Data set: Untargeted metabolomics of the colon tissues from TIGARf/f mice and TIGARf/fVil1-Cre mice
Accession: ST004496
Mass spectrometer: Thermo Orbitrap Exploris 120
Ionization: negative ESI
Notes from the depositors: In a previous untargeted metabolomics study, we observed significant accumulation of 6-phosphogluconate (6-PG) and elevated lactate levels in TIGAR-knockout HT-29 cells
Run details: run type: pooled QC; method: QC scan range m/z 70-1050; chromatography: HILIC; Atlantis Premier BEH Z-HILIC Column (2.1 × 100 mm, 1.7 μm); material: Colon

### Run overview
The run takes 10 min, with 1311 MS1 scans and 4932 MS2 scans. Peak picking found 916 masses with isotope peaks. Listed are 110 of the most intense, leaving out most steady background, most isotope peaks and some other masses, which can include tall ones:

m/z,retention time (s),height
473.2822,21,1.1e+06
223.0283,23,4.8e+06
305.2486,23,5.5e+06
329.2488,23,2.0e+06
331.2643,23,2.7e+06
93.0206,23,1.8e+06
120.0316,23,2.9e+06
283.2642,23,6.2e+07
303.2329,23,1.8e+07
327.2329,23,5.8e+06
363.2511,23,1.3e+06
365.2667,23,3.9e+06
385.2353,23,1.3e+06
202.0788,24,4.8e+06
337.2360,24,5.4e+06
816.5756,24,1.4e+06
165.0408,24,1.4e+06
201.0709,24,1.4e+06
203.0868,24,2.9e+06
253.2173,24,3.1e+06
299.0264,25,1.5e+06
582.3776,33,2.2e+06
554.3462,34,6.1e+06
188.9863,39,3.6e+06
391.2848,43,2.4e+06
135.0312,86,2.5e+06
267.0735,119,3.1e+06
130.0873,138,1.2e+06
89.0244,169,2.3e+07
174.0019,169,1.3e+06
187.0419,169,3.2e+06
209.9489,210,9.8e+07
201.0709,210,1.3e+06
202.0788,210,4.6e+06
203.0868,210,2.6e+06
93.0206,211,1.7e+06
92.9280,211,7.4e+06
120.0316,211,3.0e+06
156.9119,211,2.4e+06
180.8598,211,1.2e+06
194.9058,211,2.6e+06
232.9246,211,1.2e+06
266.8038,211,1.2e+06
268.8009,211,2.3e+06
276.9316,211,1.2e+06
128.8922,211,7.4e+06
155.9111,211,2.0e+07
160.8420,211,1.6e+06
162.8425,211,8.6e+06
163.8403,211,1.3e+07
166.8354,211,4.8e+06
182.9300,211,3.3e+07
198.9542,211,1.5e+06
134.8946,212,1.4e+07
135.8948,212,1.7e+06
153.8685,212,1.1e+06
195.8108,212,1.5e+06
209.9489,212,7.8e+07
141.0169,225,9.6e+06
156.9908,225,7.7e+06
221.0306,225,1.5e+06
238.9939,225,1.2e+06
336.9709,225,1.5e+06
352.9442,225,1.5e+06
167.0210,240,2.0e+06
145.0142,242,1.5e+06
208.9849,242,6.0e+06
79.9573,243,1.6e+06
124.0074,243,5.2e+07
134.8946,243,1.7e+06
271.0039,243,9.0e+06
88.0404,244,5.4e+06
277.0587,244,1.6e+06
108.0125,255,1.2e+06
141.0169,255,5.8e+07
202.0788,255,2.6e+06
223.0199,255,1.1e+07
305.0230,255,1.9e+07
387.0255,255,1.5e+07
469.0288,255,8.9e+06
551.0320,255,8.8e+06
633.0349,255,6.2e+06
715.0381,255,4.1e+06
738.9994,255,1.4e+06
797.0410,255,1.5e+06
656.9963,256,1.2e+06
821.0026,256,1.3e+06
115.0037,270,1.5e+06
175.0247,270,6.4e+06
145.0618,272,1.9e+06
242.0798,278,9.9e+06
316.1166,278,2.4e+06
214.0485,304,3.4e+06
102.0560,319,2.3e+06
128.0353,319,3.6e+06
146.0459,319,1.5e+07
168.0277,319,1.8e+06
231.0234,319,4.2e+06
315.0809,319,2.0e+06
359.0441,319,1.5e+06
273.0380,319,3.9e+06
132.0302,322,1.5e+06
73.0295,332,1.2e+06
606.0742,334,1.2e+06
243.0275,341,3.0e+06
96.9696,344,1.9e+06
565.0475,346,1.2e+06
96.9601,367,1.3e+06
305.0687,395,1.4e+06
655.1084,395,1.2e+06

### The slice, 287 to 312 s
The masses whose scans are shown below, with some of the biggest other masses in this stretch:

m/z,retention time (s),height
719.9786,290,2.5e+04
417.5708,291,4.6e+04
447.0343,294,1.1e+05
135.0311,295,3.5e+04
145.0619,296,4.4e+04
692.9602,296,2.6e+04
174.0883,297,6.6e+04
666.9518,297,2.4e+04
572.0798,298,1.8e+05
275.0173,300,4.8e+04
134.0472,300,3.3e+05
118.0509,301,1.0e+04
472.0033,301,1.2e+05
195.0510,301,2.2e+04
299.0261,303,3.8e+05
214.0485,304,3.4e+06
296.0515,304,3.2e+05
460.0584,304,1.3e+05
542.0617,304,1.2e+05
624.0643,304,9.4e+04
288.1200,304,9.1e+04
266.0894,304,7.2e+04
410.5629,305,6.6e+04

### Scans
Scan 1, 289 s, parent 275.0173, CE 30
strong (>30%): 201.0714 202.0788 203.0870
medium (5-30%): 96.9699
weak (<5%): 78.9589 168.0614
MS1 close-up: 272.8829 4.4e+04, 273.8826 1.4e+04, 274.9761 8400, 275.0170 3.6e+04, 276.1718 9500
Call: Composition C6H12O10P-; not identified further. Much of the strong signal is not assigned to this ion.

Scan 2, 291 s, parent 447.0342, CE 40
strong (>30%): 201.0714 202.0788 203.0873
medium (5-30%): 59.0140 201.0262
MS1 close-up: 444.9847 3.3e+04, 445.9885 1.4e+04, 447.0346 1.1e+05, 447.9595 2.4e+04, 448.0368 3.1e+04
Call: Low-mass fragments fit 59.0140 C2H3O2-.

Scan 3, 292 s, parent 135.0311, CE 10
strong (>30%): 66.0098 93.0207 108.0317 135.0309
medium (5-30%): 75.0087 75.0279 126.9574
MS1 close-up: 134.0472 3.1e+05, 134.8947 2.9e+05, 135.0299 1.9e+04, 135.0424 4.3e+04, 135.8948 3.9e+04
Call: Composition C5H3N4O-; not identified further. The spectrum may be mixed.

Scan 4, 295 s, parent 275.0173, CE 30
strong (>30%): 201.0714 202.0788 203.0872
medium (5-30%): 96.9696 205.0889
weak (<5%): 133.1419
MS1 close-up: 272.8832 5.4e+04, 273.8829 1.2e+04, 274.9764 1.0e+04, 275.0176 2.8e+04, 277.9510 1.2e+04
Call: Composition C6H12O10P-; not identified further. Much of the strong signal is not assigned to this ion.

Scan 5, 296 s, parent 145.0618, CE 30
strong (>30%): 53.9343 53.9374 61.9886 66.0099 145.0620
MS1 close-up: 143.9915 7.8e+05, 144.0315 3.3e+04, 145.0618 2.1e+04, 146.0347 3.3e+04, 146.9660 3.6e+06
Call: Composition C5H9N2O3-; not identified further. The spectrum may be mixed.

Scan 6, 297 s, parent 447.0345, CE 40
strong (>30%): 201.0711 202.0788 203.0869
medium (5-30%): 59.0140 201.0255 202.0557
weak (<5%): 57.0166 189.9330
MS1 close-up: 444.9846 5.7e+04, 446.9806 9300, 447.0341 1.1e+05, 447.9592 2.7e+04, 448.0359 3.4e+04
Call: Tentative formulas, best first: C17H12N4O9P-, score 0.29. Low-mass fragments fit 59.0140 C2H3O2-.

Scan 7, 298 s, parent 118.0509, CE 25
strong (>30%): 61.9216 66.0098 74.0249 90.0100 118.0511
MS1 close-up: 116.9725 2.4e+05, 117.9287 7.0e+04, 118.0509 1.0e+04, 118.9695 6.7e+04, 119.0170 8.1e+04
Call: Composition C4H8NO3-; not identified further. The spectrum may be mixed.

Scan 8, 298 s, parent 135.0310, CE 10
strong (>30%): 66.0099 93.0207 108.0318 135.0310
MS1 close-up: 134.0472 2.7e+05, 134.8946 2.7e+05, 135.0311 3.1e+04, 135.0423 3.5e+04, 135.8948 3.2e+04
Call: Composition C5H3N4O-; not identified further. Confidence 1.00. The spectrum may be mixed.

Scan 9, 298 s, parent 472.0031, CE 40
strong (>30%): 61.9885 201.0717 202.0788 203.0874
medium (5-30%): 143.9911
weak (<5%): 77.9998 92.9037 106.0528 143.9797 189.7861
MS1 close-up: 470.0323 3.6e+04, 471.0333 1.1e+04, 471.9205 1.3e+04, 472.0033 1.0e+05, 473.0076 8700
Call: Probably not a sample metabolite as such: copper adduct ion, CuC14H16N3O10Na-. Confidence 0.63.

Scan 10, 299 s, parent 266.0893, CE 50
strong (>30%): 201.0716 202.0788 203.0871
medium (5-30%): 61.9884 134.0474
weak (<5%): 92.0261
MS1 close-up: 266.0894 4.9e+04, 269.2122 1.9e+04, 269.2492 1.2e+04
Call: Best ion formula, uncertain: C10H12N5O4-. Much of the strong signal is not assigned to this ion.

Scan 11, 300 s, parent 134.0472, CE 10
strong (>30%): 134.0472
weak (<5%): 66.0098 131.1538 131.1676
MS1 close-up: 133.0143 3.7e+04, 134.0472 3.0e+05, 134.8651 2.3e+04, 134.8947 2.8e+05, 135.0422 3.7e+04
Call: Composition C5H4N5-; not identified further.

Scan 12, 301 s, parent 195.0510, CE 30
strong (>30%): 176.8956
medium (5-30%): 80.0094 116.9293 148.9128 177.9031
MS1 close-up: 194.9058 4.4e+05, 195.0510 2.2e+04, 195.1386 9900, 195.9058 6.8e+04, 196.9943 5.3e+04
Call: Best ion formula, uncertain: C6H11O7-. The spectrum may be mixed.

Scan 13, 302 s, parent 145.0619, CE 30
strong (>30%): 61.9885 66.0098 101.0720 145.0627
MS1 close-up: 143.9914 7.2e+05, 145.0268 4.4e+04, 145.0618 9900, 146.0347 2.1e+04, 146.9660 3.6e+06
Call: Composition C5H9N2O3-; not identified further. Confidence 0.96. The spectrum may be mixed.
Peaks:
101.0720 = C4H9N2O- (loss of CO2)
145.0627 = C5H9N2O3- precursor

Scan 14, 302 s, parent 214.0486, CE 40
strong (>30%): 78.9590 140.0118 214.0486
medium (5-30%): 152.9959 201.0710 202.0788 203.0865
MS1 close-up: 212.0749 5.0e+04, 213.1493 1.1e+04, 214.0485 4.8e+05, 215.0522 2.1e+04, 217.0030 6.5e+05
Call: Composition C5H13NO6P-; not identified further. Confidence 0.99.
Peaks:
78.9590 = O3P- (loss of C5H13NO3)
140.0118 = C2H7NO4P- (loss of C3H6O2)
152.9959 = C3H6O5P- (loss of C2H7NO)
214.0486 = C5H13NO6P- precursor

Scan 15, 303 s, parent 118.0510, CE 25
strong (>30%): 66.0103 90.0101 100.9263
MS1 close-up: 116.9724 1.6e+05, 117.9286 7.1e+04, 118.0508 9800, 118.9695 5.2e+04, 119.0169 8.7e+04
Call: Composition C4H8NO3-; not identified further. This scan alone may not settle the call. The spectrum may be mixed.

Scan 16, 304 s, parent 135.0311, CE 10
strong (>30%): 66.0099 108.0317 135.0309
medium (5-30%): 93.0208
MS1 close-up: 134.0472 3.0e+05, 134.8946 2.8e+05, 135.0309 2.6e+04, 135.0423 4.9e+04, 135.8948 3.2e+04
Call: Composition C5H3N4O-; not identified further. Confidence 1.00. The spectrum may be mixed.

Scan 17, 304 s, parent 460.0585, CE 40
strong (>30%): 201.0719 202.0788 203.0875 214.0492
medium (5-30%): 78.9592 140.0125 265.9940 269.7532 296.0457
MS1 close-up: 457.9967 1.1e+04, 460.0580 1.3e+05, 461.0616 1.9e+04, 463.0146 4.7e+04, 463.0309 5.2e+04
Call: Tentative formulas, best first: C16H19N3O9PS-, score 0.18.

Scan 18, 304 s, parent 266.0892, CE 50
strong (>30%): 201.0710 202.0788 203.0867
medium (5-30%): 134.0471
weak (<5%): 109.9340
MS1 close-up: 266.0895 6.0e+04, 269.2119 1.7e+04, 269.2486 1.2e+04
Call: Best ion formula, uncertain: C10H12N5O4-. Much of the strong signal is not assigned to this ion.

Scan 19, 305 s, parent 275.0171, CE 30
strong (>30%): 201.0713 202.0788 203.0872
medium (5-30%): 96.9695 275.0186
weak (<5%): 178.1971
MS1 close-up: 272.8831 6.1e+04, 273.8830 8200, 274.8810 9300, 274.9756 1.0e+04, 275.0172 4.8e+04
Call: Composition C6H12O10P-; not identified further. Much of the strong signal is not assigned to this ion.

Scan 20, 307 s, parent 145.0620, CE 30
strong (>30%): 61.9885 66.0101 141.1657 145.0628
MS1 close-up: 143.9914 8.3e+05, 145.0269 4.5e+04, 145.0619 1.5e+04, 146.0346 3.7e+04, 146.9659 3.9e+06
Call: Composition C5H9N2O3-; not identified further. The spectrum may be mixed.

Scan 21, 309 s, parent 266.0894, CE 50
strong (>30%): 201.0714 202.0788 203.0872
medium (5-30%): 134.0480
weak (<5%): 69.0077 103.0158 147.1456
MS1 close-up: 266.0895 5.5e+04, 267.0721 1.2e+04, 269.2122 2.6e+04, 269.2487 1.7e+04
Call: Best ion formula, uncertain: C10H12N5O4-. Much of the strong signal is not assigned to this ion.

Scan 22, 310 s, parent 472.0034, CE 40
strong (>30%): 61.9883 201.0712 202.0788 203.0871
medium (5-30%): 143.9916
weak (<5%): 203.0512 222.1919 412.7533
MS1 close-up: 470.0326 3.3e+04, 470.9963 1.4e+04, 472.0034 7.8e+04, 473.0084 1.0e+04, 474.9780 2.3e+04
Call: Probably not a sample metabolite as such: copper adduct ion, CuC14H16N3O10Na-. Confidence 0.63.

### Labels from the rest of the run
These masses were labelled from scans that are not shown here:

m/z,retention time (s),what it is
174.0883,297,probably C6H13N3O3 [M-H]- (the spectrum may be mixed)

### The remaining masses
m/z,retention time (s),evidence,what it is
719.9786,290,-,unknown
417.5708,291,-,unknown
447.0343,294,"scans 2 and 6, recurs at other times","unknown (perhaps background, or a peak's tail)"
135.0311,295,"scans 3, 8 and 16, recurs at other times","probably C5H3N4O- (the spectrum may be mixed) (perhaps background, or a peak's tail)"
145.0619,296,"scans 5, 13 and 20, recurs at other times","probably C5H9N2O3- (the spectrum may be mixed) (perhaps background, or a peak's tail)"
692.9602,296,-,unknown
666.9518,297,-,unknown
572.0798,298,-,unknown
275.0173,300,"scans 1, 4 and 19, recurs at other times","probably C6H12O10P- (the spectrum may be mixed) (perhaps background, or a peak's tail)"
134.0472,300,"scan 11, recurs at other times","probably C5H4N5- (perhaps background, or a peak's tail)"
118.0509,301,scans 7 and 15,probably C4H8NO3- (the spectrum may be mixed)
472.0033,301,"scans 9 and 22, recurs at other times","probably a copper adduct ion (perhaps background, or a peak's tail)"
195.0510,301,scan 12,tentatively C6H11O7- (the spectrum may be mixed)
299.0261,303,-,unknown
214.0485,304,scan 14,C5H13NO6P-
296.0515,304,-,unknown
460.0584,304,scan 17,unknown
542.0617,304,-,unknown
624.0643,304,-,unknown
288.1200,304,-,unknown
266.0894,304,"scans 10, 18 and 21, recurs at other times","tentatively C10H12N5O4- (the spectrum may be mixed) (perhaps background, or a peak's tail)"
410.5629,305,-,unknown